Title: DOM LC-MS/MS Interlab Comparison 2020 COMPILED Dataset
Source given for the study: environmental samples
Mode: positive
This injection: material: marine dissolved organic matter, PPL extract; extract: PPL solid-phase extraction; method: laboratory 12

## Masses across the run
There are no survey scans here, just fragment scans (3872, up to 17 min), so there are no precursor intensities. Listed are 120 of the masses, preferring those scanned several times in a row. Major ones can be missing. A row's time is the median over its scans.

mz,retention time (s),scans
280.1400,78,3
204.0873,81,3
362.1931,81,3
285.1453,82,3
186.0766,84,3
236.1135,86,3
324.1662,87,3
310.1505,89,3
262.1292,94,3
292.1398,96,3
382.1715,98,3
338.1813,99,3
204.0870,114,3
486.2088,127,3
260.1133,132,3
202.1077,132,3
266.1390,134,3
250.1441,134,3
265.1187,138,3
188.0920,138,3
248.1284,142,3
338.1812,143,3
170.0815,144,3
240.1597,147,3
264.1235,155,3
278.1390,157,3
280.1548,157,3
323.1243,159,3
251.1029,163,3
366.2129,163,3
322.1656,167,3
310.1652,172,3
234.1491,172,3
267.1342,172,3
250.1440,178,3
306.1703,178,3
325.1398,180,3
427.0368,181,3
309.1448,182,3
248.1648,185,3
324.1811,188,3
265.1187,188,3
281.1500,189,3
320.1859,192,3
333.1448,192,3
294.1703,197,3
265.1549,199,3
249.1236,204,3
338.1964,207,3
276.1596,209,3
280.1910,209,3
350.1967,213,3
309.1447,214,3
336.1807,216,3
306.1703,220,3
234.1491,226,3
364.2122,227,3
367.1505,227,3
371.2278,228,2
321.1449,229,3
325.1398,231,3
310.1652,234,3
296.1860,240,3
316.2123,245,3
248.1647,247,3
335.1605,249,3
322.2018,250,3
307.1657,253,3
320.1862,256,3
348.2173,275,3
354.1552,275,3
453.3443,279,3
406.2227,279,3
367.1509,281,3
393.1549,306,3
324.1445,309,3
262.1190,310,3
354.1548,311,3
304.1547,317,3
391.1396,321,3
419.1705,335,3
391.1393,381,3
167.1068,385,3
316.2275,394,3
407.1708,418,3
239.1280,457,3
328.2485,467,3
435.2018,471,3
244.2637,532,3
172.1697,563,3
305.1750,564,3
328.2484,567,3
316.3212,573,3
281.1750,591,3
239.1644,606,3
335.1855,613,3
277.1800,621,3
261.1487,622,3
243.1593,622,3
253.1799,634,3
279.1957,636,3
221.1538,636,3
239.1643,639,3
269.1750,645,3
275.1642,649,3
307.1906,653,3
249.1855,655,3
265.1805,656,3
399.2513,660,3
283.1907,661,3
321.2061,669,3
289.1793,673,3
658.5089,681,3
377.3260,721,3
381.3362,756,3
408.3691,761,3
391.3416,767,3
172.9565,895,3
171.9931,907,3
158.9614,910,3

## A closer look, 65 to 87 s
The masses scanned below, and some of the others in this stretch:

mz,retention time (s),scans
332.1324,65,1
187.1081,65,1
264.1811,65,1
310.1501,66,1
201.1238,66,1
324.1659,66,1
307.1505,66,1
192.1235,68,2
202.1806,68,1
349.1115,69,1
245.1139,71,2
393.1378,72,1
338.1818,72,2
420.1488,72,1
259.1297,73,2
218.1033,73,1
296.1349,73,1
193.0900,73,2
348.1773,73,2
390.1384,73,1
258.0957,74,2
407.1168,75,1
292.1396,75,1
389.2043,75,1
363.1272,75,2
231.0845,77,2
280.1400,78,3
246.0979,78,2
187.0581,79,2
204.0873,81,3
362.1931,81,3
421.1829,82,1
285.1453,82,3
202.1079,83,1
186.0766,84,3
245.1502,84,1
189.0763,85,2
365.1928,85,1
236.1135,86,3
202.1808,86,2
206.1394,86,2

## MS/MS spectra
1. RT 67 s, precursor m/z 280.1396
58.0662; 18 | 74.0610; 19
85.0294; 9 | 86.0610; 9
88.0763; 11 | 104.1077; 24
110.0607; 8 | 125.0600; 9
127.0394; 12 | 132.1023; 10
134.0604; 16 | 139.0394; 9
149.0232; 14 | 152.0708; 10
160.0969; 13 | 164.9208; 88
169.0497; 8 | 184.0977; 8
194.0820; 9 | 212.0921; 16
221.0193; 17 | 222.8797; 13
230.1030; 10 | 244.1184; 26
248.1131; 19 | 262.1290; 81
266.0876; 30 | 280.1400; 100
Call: Ion C11H22NO7+, likely [M+H]+ of C11H21NO7; structure open. This scan alone may not settle the call.
Peaks: 58.0662: C3H8N+; 74.0610: C3H8NO+; 85.0294: C4H5O2+ loss of C7H17NO5; 86.0610: C4H8NO+ loss of C7H14O6; 88.0763: C4H10NO+ loss of C7H12O6; 104.1077: C5H14NO+ loss of C6H8O6; 110.0607: C6H8NO+; 125.0600: C7H9O2+; 127.0394: C6H7O3+; 132.1023: C6H14NO2+ loss of C5H8O5; 134.0604: C8H8NO+; 139.0394: C7H7O3+; 149.0232: C8H5O3+; 152.0708: C8H10NO2+; 160.0969: C7H14NO3+ loss of C4H8O4; 169.0497: C8H9O4+; 184.0977: C9H14NO3+; 194.0820: C10H12NO3+; 212.0921: C10H14NO4+; 230.1030: C10H16NO5+; 244.1184: C11H18NO5+ loss of 2 H2O; 248.1131: C10H18NO6+ loss of CH4O; 262.1290: C11H20NO6+ loss of H2O; 280.1400: C11H22NO7+ precursor

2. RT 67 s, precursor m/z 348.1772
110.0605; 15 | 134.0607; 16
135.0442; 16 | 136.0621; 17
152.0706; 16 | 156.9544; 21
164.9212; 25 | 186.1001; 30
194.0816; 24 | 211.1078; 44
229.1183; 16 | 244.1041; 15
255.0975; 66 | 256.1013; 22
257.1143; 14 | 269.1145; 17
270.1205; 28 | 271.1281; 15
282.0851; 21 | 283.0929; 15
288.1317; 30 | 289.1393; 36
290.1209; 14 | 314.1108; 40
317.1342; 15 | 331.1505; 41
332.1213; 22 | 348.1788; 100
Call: Ion formula probably C14H26N3O7+. This scan alone may not settle the call.
Peaks: 110.0605: C6H8NO+; 134.0607: C8H8NO+; 135.0442: C8H7O2+; 152.0706: C8H10NO2+ loss of C6H16N2O5; 211.1078: C10H15N2O3+ loss of C4H11NO4; 229.1183: C10H17N2O4+ loss of C4H9NO3; 255.0975: C11H15N2O5+; 257.1143: C11H17N2O5+ loss of C3H9NO2; 269.1145: C12H17N2O5+; 270.1205: C12H18N2O5+•; 288.1317: C12H20N2O6+•; 289.1393: C12H21N2O6+ loss of C2H5NO; 317.1342: C13H21N2O7+ loss of CH5N; 331.1505: C14H23N2O7+ loss of NH3; 348.1788: C14H26N3O7+ precursor

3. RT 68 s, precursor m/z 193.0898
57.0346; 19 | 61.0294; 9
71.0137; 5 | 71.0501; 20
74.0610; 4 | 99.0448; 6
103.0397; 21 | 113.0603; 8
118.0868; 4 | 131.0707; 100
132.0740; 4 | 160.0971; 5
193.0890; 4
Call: Ion C8H17O3S+, likely [M]+ of C8H17O3S; structure open.
Peaks: 57.0346: C3H5O+ loss of C5H12O2S; 61.0294: C2H5O2+ loss of C6H12OS; 71.0137: C3H3O2+; 71.0501: C4H7O+ loss of C4H10O2S; 99.0448: C5H7O2+; 103.0397: C4H7O3+ loss of C4H10S; 113.0603: C6H9O2+; 131.0707: C6H11O3+ loss of C2H6S; 193.0890: C8H17O3S+ precursor

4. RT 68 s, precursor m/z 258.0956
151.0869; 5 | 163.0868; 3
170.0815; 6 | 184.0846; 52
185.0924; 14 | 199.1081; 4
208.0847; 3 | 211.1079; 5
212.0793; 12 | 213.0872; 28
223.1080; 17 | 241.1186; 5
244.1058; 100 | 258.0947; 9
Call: Ion formula C9H17NNaO6+; adduct and structure open. This ion alone may not settle the call. Much of the strong signal is not assigned to this ion.

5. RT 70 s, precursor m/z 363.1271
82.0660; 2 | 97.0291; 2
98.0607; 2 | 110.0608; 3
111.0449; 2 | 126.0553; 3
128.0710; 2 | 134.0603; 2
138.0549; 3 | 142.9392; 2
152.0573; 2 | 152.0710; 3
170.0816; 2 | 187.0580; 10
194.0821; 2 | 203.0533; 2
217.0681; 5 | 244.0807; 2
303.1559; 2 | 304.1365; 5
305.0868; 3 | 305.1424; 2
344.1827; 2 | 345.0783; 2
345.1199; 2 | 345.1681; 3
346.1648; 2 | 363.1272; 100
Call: Ion formula probably C13H24NaO10+. This scan alone may not settle the call.

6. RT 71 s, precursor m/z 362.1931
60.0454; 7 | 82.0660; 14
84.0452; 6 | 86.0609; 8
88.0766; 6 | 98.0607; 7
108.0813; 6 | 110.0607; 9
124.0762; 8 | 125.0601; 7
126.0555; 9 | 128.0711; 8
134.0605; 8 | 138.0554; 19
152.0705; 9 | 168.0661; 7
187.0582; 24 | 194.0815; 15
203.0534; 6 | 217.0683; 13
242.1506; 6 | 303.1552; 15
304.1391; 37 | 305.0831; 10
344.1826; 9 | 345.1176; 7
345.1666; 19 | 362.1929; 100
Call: Ion C15H28N3O7+, likely [M+H]+ of C15H27N3O7; structure open.
Peaks: 60.0454: C2H6NO+; 82.0660: C5H8N+; 84.0452: C4H6NO+; 86.0609: C4H8NO+; 88.0766: C4H10NO+; 98.0607: C5H8NO+; 108.0813: C7H10N+; 110.0607: C6H8NO+; 124.0762: C7H10NO+; 125.0601: C7H9O2+; 126.0555: C6H8NO2+; 128.0711: C6H10NO2+; 134.0605: C8H8NO+; 138.0554: C7H8NO2+; 152.0705: C8H10NO2+; 168.0661: C8H10NO3+ loss of C7H18N2O4; 194.0815: C10H12NO3+; 203.0534: C6H9N3O5+•; 242.1506: C11H20N3O3+ loss of C4H8O4; 303.1552: C13H23N2O6+ loss of C2H5NO; 304.1391: C13H22NO7+ loss of C2H6N2; 344.1826: C15H26N3O6+ loss of H2O; 345.1666: C15H25N2O7+ loss of NH3; 362.1929: C15H28N3O7+ precursor

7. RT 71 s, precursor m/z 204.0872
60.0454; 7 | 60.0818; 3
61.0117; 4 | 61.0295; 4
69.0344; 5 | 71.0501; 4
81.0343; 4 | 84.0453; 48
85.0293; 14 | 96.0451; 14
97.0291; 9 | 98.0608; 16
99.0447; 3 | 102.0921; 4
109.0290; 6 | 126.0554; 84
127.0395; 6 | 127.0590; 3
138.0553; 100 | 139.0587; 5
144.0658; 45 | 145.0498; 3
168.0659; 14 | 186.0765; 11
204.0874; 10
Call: Ion formula C8H14NO5+; adduct and structure open. Likely class: Organooxygen compounds. Possibly formed in the source.
Peaks: 60.0454: C2H6NO+ loss of C6H8O4; 69.0344: C4H5O+ loss of C4H9NO4; 71.0501: C4H7O+ loss of C4H7NO4; 84.0453: C4H6NO+ loss of C4H8O4; 85.0293: C4H5O2+ loss of C4H9NO3; 96.0451: C5H6NO+ loss of C3H8O4; 97.0291: C5H5O2+ loss of C3H9NO3; 98.0608: C5H8NO+ loss of C3H6O4; 109.0290: C6H5O2+; 126.0554: C6H8NO2+ loss of C2H6O3; 127.0395: C6H7O3+ loss of C2H7NO2; 138.0553: C7H8NO2+; 144.0658: C6H10NO3+ loss of C2H4O2; 168.0659: C8H10NO3+ loss of 2 H2O; 186.0765: C8H12NO4+ loss of H2O; 204.0874: C8H14NO5+ precursor

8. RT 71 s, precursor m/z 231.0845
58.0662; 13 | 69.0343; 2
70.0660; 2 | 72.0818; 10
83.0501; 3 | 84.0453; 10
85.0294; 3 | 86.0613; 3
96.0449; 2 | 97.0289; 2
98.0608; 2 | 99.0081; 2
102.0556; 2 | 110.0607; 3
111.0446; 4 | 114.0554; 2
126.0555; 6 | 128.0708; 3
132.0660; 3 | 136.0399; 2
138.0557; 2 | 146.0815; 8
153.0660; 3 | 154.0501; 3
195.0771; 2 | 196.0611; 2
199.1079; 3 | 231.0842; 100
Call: Small ions: 138.0557 C7H8NO2+, 126.0555 C6H8NO2+, 114.0554 C5H8NO2+, 110.0607 C6H8NO+, 102.0556 C4H8NO2+, 98.0608 C5H8NO+, 96.0449 C5H6NO+, 84.0453 C4H6NO+, 72.0818 C4H10N+, 70.0660 C4H8N+, 69.0343 C4H5O+, 58.0662 C3H8N+. Commonly read as 84.0453 (glutamate or glutamine fragment), 70.0660 (proline immonium), though other structures fit. No confident formula. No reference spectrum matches.

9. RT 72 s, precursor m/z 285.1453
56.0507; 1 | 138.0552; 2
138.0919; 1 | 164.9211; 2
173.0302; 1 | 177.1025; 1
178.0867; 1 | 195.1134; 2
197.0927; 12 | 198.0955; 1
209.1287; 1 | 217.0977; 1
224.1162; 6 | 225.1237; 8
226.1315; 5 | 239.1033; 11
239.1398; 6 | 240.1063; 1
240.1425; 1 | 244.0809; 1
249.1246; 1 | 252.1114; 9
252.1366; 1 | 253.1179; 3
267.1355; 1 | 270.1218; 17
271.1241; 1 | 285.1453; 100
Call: Ion formula C13H21N2O5+; adduct and structure open.
Peaks: 56.0507: C3H6N+; 138.0552: C7H8NO2+ loss of C6H13NO3; 177.1025: C10H13N2O+ loss of C3H8O4; 178.0867: C10H12NO2+ loss of C3H9NO3; 195.1134: C10H15N2O2+ loss of C3H6O3; 197.0927: C9H13N2O3+ loss of C4H8O2; 209.1287: C11H17N2O2+ loss of C2H4O3; 224.1162: C11H16N2O3+•; 225.1237: C11H17N2O3+ loss of C2H4O2; 226.1315: C11H18N2O3+•; 239.1033: C11H15N2O4+ loss of C2H6O; 239.1398: C12H19N2O3+ loss of CH2O2; 249.1246: C13H17N2O3+ loss of 2 H2O; 252.1114: C12H16N2O4+•; 253.1179: C12H17N2O4+ loss of CH4O; 270.1218: C12H18N2O5+•; 285.1453: C13H21N2O5+ precursor

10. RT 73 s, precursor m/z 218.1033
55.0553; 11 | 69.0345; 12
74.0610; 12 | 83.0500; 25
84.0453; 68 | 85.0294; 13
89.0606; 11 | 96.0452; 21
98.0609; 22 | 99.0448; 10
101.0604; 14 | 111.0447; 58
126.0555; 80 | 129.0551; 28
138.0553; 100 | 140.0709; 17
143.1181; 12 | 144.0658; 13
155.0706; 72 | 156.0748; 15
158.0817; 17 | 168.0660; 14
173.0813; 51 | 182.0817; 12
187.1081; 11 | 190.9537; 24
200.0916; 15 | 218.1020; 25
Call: Ion formula C9H16NO5+; adduct and structure open.
Peaks: 55.0553: C4H7+ loss of C5H9NO5; 69.0345: C4H5O+ loss of C5H11NO4; 74.0610: C3H8NO+ loss of C6H8O4; 83.0500: C5H7O+ loss of C4H9NO4; 84.0453: C4H6NO+ loss of C5H10O4; 85.0294: C4H5O2+ loss of C5H11NO3; 89.0606: C4H9O2+ loss of C5H7NO3; 96.0452: C5H6NO+ loss of C4H10O4; 98.0609: C5H8NO+ loss of C4H8O4; 99.0448: C5H7O2+ loss of C4H9NO3; 101.0604: C5H9O2+ loss of C4H7NO3; 111.0447: C6H7O2+ loss of C3H9NO3; 126.0555: C6H8NO2+ loss of C3H8O3; 129.0551: C6H9O3+ loss of C3H7NO2; 138.0553: C7H8NO2+; 140.0709: C7H10NO2+ loss of C2H6O3; 144.0658: C6H10NO3+ loss of C3H6O2; 155.0706: C8H11O3+ loss of CH5NO2; 158.0817: C7H12NO3+ loss of C2H4O2; 168.0660: C8H10NO3+; 173.0813: C8H13O4+ loss of CH3NO; 182.0817: C9H12NO3+ loss of 2 H2O; 200.0916: C9H14NO4+ loss of H2O; 218.1020: C9H16NO5+ precursor

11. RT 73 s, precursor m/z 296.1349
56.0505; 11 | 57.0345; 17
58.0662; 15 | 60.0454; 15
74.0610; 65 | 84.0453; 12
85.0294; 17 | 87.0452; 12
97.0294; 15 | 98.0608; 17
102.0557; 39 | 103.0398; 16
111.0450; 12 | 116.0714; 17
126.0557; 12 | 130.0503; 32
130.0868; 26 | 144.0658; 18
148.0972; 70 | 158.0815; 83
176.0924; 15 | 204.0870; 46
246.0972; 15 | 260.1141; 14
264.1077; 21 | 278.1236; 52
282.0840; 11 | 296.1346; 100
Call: Ion C11H22NO8+, likely [M+H]+ of C11H21NO8; structure open.
Peaks: 56.0505: C3H6N+; 57.0345: C3H5O+; 58.0662: C3H8N+; 60.0454: C2H6NO+; 74.0610: C3H8NO+; 84.0453: C4H6NO+; 85.0294: C4H5O2+; 87.0452: C4H7O2+; 97.0294: C5H5O2+; 98.0608: C5H8NO+ loss of C6H14O7; 102.0557: C4H8NO2+ loss of C7H14O6; 103.0398: C4H7O3+ loss of C7H15NO5; 111.0450: C6H7O2+; 116.0714: C5H10NO2+ loss of C6H12O6; 126.0557: C6H8NO2+; 130.0503: C5H8NO3+ loss of C6H14O5; 130.0868: C6H12NO2+ loss of C5H10O6; 144.0658: C6H10NO3+ loss of C5H12O5; 148.0972: C6H14NO3+ loss of C5H8O5; 158.0815: C7H12NO3+ loss of C4H10O5; 176.0924: C7H14NO4+ loss of C4H8O4; 204.0870: C8H14NO5+ loss of C3H8O3; 246.0972: C10H16NO6+; 260.1141: C11H18NO6+ loss of 2 H2O; 264.1077: C10H18NO7+ loss of CH4O; 278.1236: C11H20NO7+ loss of H2O; 296.1346: C11H22NO8+ precursor

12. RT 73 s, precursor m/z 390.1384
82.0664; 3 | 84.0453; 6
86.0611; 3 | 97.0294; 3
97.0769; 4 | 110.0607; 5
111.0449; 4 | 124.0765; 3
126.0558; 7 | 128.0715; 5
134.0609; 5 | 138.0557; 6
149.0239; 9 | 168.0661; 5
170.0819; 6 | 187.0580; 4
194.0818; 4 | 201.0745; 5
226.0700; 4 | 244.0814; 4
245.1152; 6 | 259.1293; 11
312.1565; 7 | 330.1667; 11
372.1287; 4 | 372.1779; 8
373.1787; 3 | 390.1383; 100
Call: Ion C14H25NNaO10+, likely [M+Na]+ of C14H25NO10; structure open.
Peaks: 82.0664: C5H8N+; 84.0453: C4H6NO+; 86.0611: C4H8NO+; 97.0294: C5H5O2+; 110.0607: C6H8NO+; 111.0449: C6H7O2+; 124.0765: C7H10NO+; 126.0558: C6H8NO2+; 128.0715: C6H10NO2+; 134.0609: C8H8NO+; 138.0557: C7H8NO2+; 149.0239: C8H5O3+; 168.0661: C8H10NO3+; 170.0819: C8H12NO3+; 187.0580: C6H12NaO5+; 194.0818: C10H12NO3+; 201.0745: C7H14NaO5+ loss of C7H11NO5; 226.0700: C8H13NNaO5+ loss of C6H12O5; 372.1287: C14H23NNaO9+ loss of H2O; 390.1383: C14H25NNaO10+ precursor

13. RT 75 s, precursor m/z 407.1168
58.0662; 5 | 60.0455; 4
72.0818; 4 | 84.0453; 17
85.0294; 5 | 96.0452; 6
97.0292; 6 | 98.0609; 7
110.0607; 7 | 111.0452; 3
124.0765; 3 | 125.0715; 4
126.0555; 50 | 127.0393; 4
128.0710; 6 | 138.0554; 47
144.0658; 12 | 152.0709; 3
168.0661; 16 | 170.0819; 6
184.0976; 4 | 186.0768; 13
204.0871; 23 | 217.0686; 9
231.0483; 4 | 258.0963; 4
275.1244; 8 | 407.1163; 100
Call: Small ions: 144.0658 C6H10NO3+, 126.0555 C6H8NO2+, 125.0715 C6H9N2O+, 124.0765 C7H10NO+, 111.0452 C6H7O2+, 110.0607 C6H8NO+, 98.0609 C5H8NO+, 97.0292 C5H5O2+, 96.0452 C5H6NO+, 85.0294 C4H5O2+, 84.0453 C4H6NO+, 72.0818 C4H10N+, 60.0455 C2H6NO+, 58.0662 C3H8N+. Commonly read as 84.0453 (glutamate or glutamine fragment), though other structures fit. No confident formula. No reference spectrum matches.

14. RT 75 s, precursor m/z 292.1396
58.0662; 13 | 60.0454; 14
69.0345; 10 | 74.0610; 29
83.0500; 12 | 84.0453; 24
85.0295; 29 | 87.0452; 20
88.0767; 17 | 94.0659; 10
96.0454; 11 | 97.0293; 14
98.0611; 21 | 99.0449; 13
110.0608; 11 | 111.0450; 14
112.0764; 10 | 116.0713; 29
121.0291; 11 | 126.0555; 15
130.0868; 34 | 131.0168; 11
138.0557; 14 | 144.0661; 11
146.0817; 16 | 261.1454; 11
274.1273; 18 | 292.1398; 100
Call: Ion formula C12H22NO7+; adduct and structure open.
Peaks: 58.0662: C3H8N+; 60.0454: C2H6NO+; 69.0345: C4H5O+; 74.0610: C3H8NO+; 83.0500: C5H7O+; 84.0453: C4H6NO+; 85.0295: C4H5O2+; 87.0452: C4H7O2+; 88.0767: C4H10NO+; 94.0659: C6H8N+ loss of C6H14O7; 96.0454: C5H6NO+ loss of C7H16O6; 97.0293: C5H5O2+ loss of C7H17NO5; 98.0611: C5H8NO+ loss of C7H14O6; 99.0449: C5H7O2+ loss of C7H15NO5; 110.0608: C6H8NO+ loss of C6H14O6; 111.0450: C6H7O2+ loss of C6H15NO5; 112.0764: C6H10NO+ loss of C6H12O6; 116.0713: C5H10NO2+ loss of C7H12O5; 121.0291: C7H5O2+; 126.0555: C6H8NO2+ loss of C6H14O5; 130.0868: C6H12NO2+ loss of C6H10O5; 138.0557: C7H8NO2+; 144.0661: C6H10NO3+ loss of C6H12O4; 146.0817: C6H12NO3+ loss of C6H10O4; 292.1398: C12H22NO7+ precursor

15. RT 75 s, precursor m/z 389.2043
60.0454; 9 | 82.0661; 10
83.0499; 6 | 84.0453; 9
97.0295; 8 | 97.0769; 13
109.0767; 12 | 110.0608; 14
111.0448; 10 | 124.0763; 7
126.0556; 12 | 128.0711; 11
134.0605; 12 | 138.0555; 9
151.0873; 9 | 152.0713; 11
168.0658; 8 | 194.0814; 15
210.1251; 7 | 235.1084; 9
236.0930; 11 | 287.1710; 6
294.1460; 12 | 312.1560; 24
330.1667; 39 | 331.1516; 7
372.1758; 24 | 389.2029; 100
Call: Ion formula probably C16H29N4O7+. This ion alone may not settle the call.
Peaks: 60.0454: C2H6NO+; 82.0661: C5H8N+; 83.0499: C5H7O+; 84.0453: C4H6NO+; 97.0295: C5H5O2+; 97.0769: C5H9N2+; 109.0767: C6H9N2+; 110.0608: C6H8NO+; 111.0448: C6H7O2+; 124.0763: C7H10NO+; 126.0556: C6H8NO2+; 128.0711: C6H10NO2+; 134.0605: C8H8NO+; 138.0555: C7H8NO2+; 151.0873: C8H11N2O+; 152.0713: C8H10NO2+; 168.0658: C8H10NO3+; 194.0814: C10H12NO3+ loss of C6H17N3O4; 210.1251: C10H16N3O2+ loss of C6H13NO5; 287.1710: C12H23N4O4+ loss of C4H6O3; 294.1460: C14H20N3O4+; 312.1560: C14H22N3O5+ loss of C2H7NO2; 330.1667: C14H24N3O6+ loss of C2H5NO; 331.1516: C14H23N2O7+ loss of C2H6N2; 372.1758: C16H26N3O7+ loss of NH3; 389.2029: C16H29N4O7+ precursor

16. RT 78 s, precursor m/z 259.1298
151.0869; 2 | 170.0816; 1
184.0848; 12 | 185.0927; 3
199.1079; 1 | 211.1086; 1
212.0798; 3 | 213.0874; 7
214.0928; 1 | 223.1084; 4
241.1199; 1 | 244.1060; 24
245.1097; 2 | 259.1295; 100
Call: Ion C11H19N2O5+, likely [M+H]+ of C11H18N2O5; structure open.
Peaks: 151.0869: C8H11N2O+ loss of C3H8O4; 170.0816: C8H12NO3+ loss of C3H7NO2; 184.0848: C8H12N2O3+•; 185.0927: C8H13N2O3+ loss of C3H6O2; 199.1079: C9H15N2O3+ loss of C2H4O2; 212.0798: C9H12N2O4+•; 213.0874: C9H13N2O4+ loss of C2H6O; 223.1084: C11H15N2O3+ loss of 2 H2O; 241.1199: C11H17N2O4+ loss of H2O; 244.1060: C10H16N2O5+•; 259.1295: C11H19N2O5+ precursor
Candidates for C11H18N2O5 [M+H]+, with the chance of each: aplysiapalythine C, CN=C1CC(O)(CO)CC(NCC(=O)O)=C1OC: 0.29; COC1=C(NC=C(O)CO)CC(O)(CO)CC1=N (in silico): 0.06; not listed: 0.65

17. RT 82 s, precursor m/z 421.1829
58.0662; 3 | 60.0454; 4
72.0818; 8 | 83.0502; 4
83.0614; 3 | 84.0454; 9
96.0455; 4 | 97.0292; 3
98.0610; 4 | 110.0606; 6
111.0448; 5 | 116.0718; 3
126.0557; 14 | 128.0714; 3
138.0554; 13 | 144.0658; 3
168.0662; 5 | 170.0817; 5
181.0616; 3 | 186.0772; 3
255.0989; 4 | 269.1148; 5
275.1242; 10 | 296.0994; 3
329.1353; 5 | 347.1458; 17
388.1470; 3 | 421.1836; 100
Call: Ion C17H29N2O10+, likely [M+H]+ of C17H28N2O10; structure open.
Peaks: 58.0662: C3H8N+; 60.0454: C2H6NO+; 72.0818: C4H10N+; 83.0502: C5H7O+; 83.0614: C4H7N2+; 84.0454: C4H6NO+; 96.0455: C5H6NO+; 97.0292: C5H5O2+; 98.0610: C5H8NO+; 110.0606: C6H8NO+; 111.0448: C6H7O2+; 116.0718: C5H10NO2+; 126.0557: C6H8NO2+; 128.0714: C6H10NO2+; 138.0554: C7H8NO2+; 144.0658: C6H10NO3+; 168.0662: C8H10NO3+; 170.0817: C8H12NO3+; 181.0616: C8H9N2O3+; 186.0772: C8H12NO4+; 255.0989: C11H15N2O5+ loss of C6H14O5; 269.1148: C12H17N2O5+ loss of C5H12O5; 275.1242: C11H19N2O6+ loss of C6H10O4; 296.0994: C10H18NO9+ loss of C7H11NO; 329.1353: C14H21N2O7+ loss of C3H8O3; 347.1458: C14H23N2O8+ loss of C3H6O2; 388.1470: C16H24N2O9+•; 421.1836: C17H29N2O10+ precursor

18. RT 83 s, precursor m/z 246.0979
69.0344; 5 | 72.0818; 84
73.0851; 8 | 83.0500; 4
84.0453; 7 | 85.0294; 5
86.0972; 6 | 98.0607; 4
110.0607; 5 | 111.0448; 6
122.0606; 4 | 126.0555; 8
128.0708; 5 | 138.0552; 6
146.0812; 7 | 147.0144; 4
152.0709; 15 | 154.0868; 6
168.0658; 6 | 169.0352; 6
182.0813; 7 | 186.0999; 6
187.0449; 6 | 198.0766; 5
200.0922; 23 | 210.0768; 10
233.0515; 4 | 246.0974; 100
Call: Ion C10H16NO6+, likely [M+H]+ of C10H15NO6; structure open.
Peaks: 69.0344: C4H5O+ loss of C6H11NO5; 72.0818: C4H10N+ loss of C6H6O6; 83.0500: C5H7O+ loss of C5H9NO5; 84.0453: C4H6NO+ loss of C6H10O5; 85.0294: C4H5O2+ loss of C6H11NO4; 86.0972: C5H12N+ loss of C5H4O6; 98.0607: C5H8NO+ loss of C5H8O5; 110.0607: C6H8NO+ loss of C4H8O5; 111.0448: C6H7O2+ loss of C4H9NO4; 122.0606: C7H8NO+ loss of C3H8O5; 126.0555: C6H8NO2+ loss of C4H8O4; 128.0708: C6H10NO2+ loss of C4H6O4; 138.0552: C7H8NO2+ loss of C3H8O4; 146.0812: C6H12NO3+ loss of C4H4O3; 152.0709: C8H10NO2+ loss of C2H6O4; 154.0868: C8H12NO2+ loss of C2H4O4; 168.0658: C8H10NO3+ loss of C2H6O3; 182.0813: C9H12NO3+ loss of CH2O2 + H2O; 198.0766: C9H12NO4+ loss of CH4O2; 200.0922: C9H14NO4+ loss of CH2O2; 210.0768: C10H12NO4+ loss of 2 H2O; 246.0974: C10H16NO6+ precursor
Candidates for C10H15NO6 [M+H]+, with the chance of each: Mycosporine glycine, COC1=C(NCC(=O)O)CC(O)(CO)CC1=O: 0.27; O=C(O)CCC(C(=O)O)N1CCCC1C(=O)O: 0.03; not listed: 0.70

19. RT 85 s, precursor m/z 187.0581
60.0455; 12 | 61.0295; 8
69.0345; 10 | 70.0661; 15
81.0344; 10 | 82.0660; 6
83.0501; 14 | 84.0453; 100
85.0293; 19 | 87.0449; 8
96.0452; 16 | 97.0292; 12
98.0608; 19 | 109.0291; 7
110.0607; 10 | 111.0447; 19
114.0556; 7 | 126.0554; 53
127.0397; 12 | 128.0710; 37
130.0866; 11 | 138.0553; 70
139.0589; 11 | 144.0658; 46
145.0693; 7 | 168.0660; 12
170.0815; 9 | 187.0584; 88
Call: Small ions: 114.0556 C5H8NO2+, 110.0607 C6H8NO+, 96.0452 C5H6NO+, 87.0449 C4H7O2+, 84.0453 C4H6NO+, 82.0660 C5H8N+, 61.0295 C2H5O2+. Commonly read as 84.0453 (glutamate or glutamine fragment), though other structures fit. No confident formula. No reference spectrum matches.

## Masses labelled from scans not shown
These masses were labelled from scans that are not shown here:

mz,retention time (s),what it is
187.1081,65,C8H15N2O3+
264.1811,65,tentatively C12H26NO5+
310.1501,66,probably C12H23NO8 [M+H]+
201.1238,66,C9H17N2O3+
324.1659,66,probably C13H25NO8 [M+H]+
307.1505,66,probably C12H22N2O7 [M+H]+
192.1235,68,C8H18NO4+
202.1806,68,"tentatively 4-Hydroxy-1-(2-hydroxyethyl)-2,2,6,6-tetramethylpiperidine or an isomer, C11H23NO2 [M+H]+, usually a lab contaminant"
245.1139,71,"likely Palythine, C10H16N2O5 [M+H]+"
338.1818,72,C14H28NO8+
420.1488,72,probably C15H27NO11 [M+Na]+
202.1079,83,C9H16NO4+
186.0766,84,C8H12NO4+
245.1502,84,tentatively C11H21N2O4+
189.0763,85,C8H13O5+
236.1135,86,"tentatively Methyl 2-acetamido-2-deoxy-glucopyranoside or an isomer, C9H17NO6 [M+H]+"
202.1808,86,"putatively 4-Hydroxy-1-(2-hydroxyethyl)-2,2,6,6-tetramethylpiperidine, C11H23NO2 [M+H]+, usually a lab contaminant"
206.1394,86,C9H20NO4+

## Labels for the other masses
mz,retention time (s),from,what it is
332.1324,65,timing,probably [M+Na]+ of the molecule that gives 310.1501 (C12H23NO8)
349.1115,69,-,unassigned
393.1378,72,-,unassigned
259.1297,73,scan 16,probably C11H18N2O5 [M+H]+
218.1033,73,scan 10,C9H16NO5+
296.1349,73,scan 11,probably C11H21NO8 [M+H]+
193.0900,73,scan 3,probably C8H17O3S [M]+
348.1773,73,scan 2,tentatively C14H26N3O7+
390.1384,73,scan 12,probably C14H25NO10 [M+Na]+
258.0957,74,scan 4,probably C9H17NNaO6+ (the spectrum may be mixed)
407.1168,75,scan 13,unassigned
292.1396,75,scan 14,C12H22NO7+
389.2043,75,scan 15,tentatively C16H29N4O7+
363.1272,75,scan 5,tentatively C13H24NaO10+
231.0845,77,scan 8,unassigned
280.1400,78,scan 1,probably C11H21NO7 [M+H]+
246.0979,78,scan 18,probably C10H15NO6 [M+H]+
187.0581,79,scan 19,unassigned
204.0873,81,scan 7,C8H14NO5+
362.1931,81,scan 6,probably C15H27N3O7 [M+H]+
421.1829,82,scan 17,probably C17H28N2O10 [M+H]+
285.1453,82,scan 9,C13H21N2O5+
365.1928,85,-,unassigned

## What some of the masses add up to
- At 66 s, 2 masses probably come from one molecule, C12H23NO8: 310.1501 [M+H]+ and 332.1324 [M+Na]+.